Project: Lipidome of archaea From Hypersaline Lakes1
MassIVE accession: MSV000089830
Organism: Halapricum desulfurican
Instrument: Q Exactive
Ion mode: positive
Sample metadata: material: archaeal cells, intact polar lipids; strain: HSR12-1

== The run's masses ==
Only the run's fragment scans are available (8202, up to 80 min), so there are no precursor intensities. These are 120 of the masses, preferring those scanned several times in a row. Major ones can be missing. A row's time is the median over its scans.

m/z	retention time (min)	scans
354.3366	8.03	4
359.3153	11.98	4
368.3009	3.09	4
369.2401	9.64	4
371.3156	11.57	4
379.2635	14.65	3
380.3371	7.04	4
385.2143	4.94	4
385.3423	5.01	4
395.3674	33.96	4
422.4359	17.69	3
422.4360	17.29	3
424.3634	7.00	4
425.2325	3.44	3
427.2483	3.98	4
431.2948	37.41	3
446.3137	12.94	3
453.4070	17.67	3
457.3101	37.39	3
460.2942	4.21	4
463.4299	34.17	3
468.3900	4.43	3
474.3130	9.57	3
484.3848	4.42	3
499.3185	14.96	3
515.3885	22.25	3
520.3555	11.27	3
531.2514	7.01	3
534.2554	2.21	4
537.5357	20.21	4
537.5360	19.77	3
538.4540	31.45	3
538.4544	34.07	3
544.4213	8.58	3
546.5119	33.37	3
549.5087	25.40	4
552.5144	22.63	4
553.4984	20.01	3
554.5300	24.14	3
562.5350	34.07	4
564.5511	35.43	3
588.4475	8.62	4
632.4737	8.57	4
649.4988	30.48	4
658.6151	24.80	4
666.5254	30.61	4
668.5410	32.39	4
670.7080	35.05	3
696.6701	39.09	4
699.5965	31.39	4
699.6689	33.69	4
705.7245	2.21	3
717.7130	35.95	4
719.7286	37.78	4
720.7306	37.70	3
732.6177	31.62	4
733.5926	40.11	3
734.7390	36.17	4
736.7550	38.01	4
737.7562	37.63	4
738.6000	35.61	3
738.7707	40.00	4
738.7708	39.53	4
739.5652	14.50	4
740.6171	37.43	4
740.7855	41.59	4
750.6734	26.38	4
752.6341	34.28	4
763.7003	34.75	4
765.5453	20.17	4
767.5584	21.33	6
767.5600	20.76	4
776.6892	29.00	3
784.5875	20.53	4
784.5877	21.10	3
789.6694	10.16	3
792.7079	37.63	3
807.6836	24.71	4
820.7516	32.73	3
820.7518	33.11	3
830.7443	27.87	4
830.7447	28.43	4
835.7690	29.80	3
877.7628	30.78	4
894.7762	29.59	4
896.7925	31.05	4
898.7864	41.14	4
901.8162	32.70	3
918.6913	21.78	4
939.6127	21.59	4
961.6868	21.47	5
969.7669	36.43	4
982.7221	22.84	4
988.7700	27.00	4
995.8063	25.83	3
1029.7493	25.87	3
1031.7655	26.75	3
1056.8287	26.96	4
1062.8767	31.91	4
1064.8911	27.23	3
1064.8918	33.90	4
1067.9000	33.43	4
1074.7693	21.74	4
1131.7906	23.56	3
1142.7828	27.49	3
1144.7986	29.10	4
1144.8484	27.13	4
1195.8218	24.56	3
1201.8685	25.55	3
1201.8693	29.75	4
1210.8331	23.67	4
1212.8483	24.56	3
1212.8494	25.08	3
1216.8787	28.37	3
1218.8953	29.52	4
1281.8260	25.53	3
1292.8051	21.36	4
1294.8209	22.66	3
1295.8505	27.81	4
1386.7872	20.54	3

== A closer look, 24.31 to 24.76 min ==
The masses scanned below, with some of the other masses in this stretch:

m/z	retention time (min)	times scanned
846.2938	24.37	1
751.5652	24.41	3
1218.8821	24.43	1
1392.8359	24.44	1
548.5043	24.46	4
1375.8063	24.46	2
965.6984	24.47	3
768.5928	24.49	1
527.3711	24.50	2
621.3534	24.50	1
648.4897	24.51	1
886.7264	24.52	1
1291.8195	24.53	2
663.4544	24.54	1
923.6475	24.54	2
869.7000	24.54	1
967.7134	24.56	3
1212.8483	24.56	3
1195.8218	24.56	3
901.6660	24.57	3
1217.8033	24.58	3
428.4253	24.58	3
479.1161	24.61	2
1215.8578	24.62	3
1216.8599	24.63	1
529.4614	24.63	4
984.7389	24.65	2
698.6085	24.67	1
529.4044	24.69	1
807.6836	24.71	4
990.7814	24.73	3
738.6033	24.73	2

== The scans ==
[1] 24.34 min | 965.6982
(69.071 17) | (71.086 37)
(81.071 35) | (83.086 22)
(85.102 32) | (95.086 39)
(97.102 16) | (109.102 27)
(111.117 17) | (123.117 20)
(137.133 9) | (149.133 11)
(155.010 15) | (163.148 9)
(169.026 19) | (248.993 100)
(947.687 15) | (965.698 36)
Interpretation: Small ions: 137.133 C10H17+, 123.117 C9H15+, 111.117 C8H15+, 109.102 C8H13+, 97.102 C7H13+, 95.086 C7H11+, 85.102 C6H13+, 83.086 C6H11+, 81.071 C6H9+.

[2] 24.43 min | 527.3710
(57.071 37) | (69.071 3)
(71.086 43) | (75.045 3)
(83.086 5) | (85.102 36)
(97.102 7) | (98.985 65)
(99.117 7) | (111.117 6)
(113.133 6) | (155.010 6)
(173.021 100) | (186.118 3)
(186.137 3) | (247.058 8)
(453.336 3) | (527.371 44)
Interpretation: C26H56O8P+; most likely C26H55O8P as [M+H]+. No structure assigned. (p = 0.99).
Peaks:
  527.371 = C26H56O8P+ (precursor)
  173.021 = C3H10O6P+
  155.010 = C3H8O5P+
  113.133 = C8H17+
  111.117 = C8H15+
  99.117 = C7H15+
  98.985 = H4O4P+
  97.102 = C7H13+
  85.102 = C6H13+
  83.086 = C6H11+
  71.086 = C5H11+
  57.071 = C4H9+

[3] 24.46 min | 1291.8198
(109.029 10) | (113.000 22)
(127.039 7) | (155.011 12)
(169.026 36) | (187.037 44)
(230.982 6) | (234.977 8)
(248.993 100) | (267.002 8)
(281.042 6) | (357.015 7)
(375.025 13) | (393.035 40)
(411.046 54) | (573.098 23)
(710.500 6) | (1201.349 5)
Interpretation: Small ions: 127.039 C6H7O3+, 109.029 C6H5O2+.

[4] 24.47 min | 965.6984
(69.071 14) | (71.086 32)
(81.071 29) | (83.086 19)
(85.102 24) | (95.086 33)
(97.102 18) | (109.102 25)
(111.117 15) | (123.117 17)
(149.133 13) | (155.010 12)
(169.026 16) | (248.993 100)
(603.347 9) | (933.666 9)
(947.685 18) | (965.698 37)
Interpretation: Small ions: 149.133 C11H17+, 123.117 C9H15+, 111.117 C8H15+, 109.102 C8H13+, 97.102 C7H13+, 95.086 C7H11+, 85.102 C6H13+, 83.086 C6H11+, 81.071 C6H9+.

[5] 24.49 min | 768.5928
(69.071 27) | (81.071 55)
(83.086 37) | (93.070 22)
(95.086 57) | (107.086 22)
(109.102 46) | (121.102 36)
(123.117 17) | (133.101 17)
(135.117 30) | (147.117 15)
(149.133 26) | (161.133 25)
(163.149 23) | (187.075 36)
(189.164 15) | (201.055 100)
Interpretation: C51H78NO4+; most likely C51H74O4 as [M+NH4]+. No structure assigned. (p = 0.75).
Peaks:
  201.055 = C12H9O3+
  189.164 = C14H21+
  163.149 = C12H19+
  161.133 = C12H17+
  149.133 = C11H17+
  147.117 = C11H15+
  135.117 = C10H15+
  133.101 = C10H13+
  123.117 = C9H15+
  121.102 = C9H13+
  109.102 = C8H13+
  107.086 = C8H11+
  95.086 = C7H11+
  93.070 = C7H9+
  83.086 = C6H11+
  81.071 = C6H9+
  69.071 = C5H9+

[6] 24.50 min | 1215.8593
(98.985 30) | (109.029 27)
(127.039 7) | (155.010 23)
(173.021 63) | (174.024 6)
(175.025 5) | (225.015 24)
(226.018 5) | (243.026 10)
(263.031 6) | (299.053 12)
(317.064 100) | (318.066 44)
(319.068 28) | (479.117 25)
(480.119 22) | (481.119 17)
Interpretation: Small ions: 127.039 C6H7O3+, 109.029 C6H5O2+.

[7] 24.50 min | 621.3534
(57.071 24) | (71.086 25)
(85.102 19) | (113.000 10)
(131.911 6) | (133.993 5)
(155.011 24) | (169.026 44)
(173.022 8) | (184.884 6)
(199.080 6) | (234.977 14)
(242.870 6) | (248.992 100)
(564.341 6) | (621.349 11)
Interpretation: C27H59O11P2+; most likely C27H58O11P2 as [M+H]+. No structure assigned. (p = 0.92).
Peaks:
  621.349 = C27H59O11P2+ (precursor)
  234.977 = C3H9O8P2+
  173.022 = C3H10O6P+
  169.026 = C4H10O5P+
  155.011 = C3H8O5P+
  113.000 = CH6O4P+
  85.102 = C6H13+
  71.086 = C5H11+
  57.071 = C4H9+

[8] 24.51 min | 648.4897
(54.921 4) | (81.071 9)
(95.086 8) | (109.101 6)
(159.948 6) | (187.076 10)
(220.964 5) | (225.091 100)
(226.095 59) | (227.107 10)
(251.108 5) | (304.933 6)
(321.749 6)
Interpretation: Small ions: 109.101 C8H13+, 95.086 C7H11+, 81.071 C6H9+.

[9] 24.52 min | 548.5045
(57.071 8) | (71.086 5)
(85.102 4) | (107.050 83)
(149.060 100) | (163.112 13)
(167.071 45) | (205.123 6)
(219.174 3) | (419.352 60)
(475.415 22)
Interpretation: Likely Irganox 1076, CCCCCCCCCCCCCCCCCCOC(=O)CCc1cc(C(C)(C)C)c(O)c(C(C)(C)C)c1 or a close isomer (C35H62O3, [M+NH4]+). (p = 0.73). Likely class: Fatty Acyls.
Peaks:
  205.123 = C13H17O2+
  167.071 = C9H11O3+
  163.112 = C11H15O+
  149.060 = C9H9O2+
  107.050 = C7H7O+
  71.086 = C5H11+
  57.071 = C4H9+

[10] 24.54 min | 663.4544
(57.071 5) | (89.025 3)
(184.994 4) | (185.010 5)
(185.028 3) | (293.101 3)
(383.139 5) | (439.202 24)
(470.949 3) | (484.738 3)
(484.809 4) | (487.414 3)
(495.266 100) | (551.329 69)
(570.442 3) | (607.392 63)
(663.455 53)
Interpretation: Likely Tris(2,4-di-tert-butylphenyl)phosphate, CC(C)(C)c1ccc(OP(=O)(Oc2ccc(C(C)(C)C)cc2C(C)(C)C)Oc2ccc(C(C)(C)C)cc2C(C)(C)C)c(C(C)(C)C)c1 (C42H63O4P, [M+H]+).

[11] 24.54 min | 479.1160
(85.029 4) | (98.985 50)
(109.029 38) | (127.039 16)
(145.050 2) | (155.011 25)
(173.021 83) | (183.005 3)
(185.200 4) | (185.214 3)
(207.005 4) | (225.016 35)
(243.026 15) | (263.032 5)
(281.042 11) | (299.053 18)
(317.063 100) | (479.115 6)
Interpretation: Losses from the precursor: C6H10O5 to 317.063, C6H12O6 to 299.053, C12H20O10 to 155.011. Small ions: 127.039 C6H7O3+, 109.029 C6H5O2+.

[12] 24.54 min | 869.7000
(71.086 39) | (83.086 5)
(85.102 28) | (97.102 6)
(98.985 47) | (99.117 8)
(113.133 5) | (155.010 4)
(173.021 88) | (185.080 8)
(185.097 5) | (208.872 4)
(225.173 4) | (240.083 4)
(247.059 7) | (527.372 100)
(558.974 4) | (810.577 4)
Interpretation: Small ions: 99.117 C7H15+, 97.102 C7H13+, 85.102 C6H13+, 83.086 C6H11+.

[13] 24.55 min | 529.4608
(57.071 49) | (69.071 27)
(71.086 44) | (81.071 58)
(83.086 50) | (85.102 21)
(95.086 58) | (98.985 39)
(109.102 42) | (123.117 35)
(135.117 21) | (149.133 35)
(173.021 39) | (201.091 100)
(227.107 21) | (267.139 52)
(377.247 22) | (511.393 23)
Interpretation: Best ion formula, uncertain: C35H61O3+. Another ion of the same compound would help confirm this. (p = 0.55).
Peaks:
  201.091 = C13H13O2+
  149.133 = C11H17+
  135.117 = C10H15+
  123.117 = C9H15+
  109.102 = C8H13+
  95.086 = C7H11+
  85.102 = C6H13+
  83.086 = C6H11+
  81.071 = C6H9+
  71.086 = C5H11+
  69.071 = C5H9+
  57.071 = C4H9+

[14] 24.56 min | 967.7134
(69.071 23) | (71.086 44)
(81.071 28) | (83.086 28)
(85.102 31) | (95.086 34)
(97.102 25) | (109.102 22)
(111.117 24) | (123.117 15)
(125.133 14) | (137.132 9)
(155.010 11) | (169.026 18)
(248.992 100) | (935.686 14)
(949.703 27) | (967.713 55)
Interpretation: Small ions: 125.133 C9H17+, 123.117 C9H15+, 111.117 C8H15+, 109.102 C8H13+, 97.102 C7H13+, 95.086 C7H11+, 85.102 C6H13+, 83.086 C6H11+, 81.071 C6H9+, 71.086 C5H11+.

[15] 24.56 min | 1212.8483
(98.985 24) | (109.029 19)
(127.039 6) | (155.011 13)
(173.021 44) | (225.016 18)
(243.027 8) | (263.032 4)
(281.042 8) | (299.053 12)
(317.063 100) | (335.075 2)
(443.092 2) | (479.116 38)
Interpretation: Small ions: 127.039 C6H7O3+, 109.029 C6H5O2+.

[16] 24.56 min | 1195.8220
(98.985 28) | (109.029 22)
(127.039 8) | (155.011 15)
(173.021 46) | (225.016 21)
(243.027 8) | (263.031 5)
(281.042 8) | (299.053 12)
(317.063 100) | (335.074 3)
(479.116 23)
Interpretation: Small ions: 127.039 C6H7O3+, 109.029 C6H5O2+.

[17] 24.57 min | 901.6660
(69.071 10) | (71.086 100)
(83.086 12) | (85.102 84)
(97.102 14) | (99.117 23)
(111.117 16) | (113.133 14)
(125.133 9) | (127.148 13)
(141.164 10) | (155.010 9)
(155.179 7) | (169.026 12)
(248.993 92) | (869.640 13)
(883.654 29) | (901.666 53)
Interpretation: Tentatively PGP-Me, COP(=O)(O)OCC(O)COP(=O)(O)OCC(COCCC(C)CCCC(C)CCCC(C)CCCC(C)C)OCCC(C)CCCC(C)CCCC(C)CCCC(C)C or a related isomer (C47H98O11P2, [M+H]+). (p = 0.54).
Peaks:
  901.666 = C47H99O11P2+ (precursor)
  248.993 = C4H11O8P2+
  169.026 = C4H10O5P+
  155.179 = C11H23+
  155.010 = C3H8O5P+
  141.164 = C10H21+
  127.148 = C9H19+
  125.133 = C9H17+
  113.133 = C8H17+
  111.117 = C8H15+
  99.117 = C7H15+
  97.102 = C7H13+
  85.102 = C6H13+
  83.086 = C6H11+
  71.086 = C5H11+
  69.071 = C5H9+

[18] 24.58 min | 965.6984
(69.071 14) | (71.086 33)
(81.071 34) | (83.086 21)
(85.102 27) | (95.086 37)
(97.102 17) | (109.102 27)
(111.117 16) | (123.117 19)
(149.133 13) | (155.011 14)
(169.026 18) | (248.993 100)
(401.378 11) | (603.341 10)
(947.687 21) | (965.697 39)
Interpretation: Small ions: 123.117 C9H15+, 111.117 C8H15+, 109.102 C8H13+, 97.102 C7H13+, 95.086 C7H11+, 85.102 C6H13+, 83.086 C6H11+, 81.071 C6H9+, 71.086 C5H11+, 69.071 C5H9+.

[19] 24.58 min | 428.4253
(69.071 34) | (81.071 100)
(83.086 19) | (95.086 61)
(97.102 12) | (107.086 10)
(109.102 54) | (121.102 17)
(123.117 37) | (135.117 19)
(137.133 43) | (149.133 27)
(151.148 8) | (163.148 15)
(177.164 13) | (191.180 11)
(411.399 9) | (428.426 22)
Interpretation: The ion is C30H54N+. (p = 0.99).
Peaks:
  428.426 = C30H54N+ (precursor)
  191.180 = C14H23+
  177.164 = C13H21+
  163.148 = C12H19+
  151.148 = C11H19+
  149.133 = C11H17+
  137.133 = C10H17+
  135.117 = C10H15+
  123.117 = C9H15+
  121.102 = C9H13+
  109.102 = C8H13+
  107.086 = C8H11+
  97.102 = C7H13+
  95.086 = C7H11+
  83.086 = C6H11+
  81.071 = C6H9+
  69.071 = C5H9+

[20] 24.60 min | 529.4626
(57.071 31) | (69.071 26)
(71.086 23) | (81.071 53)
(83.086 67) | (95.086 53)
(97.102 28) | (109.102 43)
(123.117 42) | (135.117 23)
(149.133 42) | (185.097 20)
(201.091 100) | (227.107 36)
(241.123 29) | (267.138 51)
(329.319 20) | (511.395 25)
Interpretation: Best ion formula, uncertain: C35H61O3+. Another ion of the same compound would help confirm this. (p = 0.69).
Peaks:
  201.091 = C13H13O2+
  185.097 = C13H13O+
  149.133 = C11H17+
  135.117 = C10H15+
  123.117 = C9H15+
  109.102 = C8H13+
  97.102 = C7H13+
  95.086 = C7H11+
  83.086 = C6H11+
  81.071 = C6H9+
  71.086 = C5H11+
  69.071 = C5H9+
  57.071 = C4H9+

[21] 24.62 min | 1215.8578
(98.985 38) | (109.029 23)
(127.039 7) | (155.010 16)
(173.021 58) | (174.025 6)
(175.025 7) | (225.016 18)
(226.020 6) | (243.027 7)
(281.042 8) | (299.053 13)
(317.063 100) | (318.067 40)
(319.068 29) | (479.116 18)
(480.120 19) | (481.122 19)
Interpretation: Small ions: 127.039 C6H7O3+, 109.029 C6H5O2+.

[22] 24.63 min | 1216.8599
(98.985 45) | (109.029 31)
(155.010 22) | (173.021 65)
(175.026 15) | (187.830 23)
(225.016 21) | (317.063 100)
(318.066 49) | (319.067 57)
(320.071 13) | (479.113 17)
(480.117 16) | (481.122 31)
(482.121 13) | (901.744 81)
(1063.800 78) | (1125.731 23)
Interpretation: Small ions: 109.029 C6H5O2+.

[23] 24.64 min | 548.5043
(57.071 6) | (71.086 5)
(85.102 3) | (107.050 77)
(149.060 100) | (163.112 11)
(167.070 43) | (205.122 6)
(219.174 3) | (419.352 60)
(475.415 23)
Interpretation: Likely Irganox 1076, CCCCCCCCCCCCCCCCCCOC(=O)CCc1cc(C(C)(C)C)c(O)c(C(C)(C)C)c1 or a close isomer (C35H62O3, [M+NH4]+). (p = 0.73). Likely class: Fatty Acyls.
Peaks:
  167.070 = C9H11O3+
  163.112 = C11H15O+
  149.060 = C9H9O2+
  107.050 = C7H7O+
  71.086 = C5H11+
  57.071 = C4H9+

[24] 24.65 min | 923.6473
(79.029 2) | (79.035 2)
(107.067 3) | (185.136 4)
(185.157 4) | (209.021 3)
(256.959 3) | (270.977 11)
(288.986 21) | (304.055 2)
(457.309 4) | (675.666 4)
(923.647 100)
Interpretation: Tentatively PGP-Me, COP(=O)(O)OCC(O)COP(=O)(O)OCC(COCCC(C)CCCC(C)CCCC(C)CCCC(C)C)OCCC(C)CCCC(C)CCCC(C)CCCC(C)C or a related isomer (C47H98O11P2, [M+Na]+). (p = 0.55).
Peaks:
  923.647 = C47H98NaO11P2+ (precursor)
  675.666 = C43H88NaO3+
  288.986 = C4H12NaO9P2+
  256.959 = C3H8NaO8P2+

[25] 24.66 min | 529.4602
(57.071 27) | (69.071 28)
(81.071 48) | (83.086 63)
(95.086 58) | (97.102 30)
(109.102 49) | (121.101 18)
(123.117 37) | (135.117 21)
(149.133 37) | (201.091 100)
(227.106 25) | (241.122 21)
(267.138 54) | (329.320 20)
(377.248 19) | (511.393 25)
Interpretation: Small ions: 149.133 C11H17+, 123.117 C9H15+, 121.101 C9H13+, 109.102 C8H13+, 97.102 C7H13+, 95.086 C7H11+, 83.086 C6H11+, 81.071 C6H9+, 69.071 C5H9+.

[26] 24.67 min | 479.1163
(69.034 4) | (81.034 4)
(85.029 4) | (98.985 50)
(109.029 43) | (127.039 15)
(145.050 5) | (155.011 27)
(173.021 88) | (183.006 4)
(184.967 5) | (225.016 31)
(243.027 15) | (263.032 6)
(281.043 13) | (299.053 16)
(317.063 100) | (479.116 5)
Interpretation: Losses from the precursor: C6H10O5 to 317.063, C6H12O6 to 299.053, C12H20O10 to 155.011. Small ions: 127.039 C6H7O3+, 109.029 C6H5O2+.

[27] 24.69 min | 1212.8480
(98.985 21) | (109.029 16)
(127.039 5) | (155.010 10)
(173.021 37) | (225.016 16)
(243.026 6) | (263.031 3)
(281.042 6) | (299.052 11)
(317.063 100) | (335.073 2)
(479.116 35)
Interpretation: Small ions: 127.039 C6H7O3+, 109.029 C6H5O2+.

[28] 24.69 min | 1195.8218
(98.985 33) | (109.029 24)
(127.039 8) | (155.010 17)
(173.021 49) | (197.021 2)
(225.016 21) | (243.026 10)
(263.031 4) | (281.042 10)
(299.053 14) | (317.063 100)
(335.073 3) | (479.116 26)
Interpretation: Small ions: 127.039 C6H7O3+, 109.029 C6H5O2+.

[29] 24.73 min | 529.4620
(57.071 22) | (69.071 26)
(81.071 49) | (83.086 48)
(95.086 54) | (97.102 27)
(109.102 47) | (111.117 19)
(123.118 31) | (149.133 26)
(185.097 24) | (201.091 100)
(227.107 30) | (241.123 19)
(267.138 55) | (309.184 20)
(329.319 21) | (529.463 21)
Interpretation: Small ions: 149.133 C11H17+, 123.118 C9H15+, 111.117 C8H15+, 109.102 C8H13+, 97.102 C7H13+, 95.086 C7H11+, 83.086 C6H11+, 81.071 C6H9+.

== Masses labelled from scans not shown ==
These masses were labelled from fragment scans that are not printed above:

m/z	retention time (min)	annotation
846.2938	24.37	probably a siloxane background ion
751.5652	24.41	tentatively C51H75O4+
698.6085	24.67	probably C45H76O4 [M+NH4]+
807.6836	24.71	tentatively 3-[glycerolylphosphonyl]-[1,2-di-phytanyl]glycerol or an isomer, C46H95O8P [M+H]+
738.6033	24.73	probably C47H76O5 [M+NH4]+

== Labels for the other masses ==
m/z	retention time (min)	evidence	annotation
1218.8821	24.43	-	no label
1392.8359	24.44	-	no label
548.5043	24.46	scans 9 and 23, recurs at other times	likely Irganox 1076 or an isomer, C35H62O3 [M+NH4]+, usually a lab contaminant (perhaps background, or a peak's tail)
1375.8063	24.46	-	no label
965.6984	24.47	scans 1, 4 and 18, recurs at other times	no label (perhaps background, or a peak's tail)
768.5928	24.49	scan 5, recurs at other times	probably C51H74O4 [M+NH4]+ (perhaps background, or a peak's tail)
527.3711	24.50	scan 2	probably C26H55O8P [M+H]+
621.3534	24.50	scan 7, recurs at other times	probably C27H58O11P2 [M+H]+ (perhaps background, or a peak's tail)
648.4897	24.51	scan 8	no label
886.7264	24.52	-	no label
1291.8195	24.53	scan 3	no label
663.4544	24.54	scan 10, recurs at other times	likely Tris(2,4-di-tert-butylphenyl)phosphate, C42H63O4P [M+H]+, usually a lab contaminant (perhaps background, or a peak's tail)
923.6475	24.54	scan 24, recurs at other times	tentatively PGP-Me or an isomer, C47H98O11P2 [M+Na]+ (perhaps background, or a peak's tail)
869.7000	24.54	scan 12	no label
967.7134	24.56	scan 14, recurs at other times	no label (perhaps background, or a peak's tail)
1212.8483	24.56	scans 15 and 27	no label
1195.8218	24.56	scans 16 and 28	no label
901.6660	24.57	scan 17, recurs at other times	tentatively PGP-Me or an isomer, C47H98O11P2 [M+H]+ (perhaps background, or a peak's tail)
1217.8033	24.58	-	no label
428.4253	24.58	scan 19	C30H54N+
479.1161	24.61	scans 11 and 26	no label
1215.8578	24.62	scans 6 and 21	no label
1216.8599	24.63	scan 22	no label
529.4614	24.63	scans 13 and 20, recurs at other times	tentatively C35H61O3+ (perhaps background, or a peak's tail)
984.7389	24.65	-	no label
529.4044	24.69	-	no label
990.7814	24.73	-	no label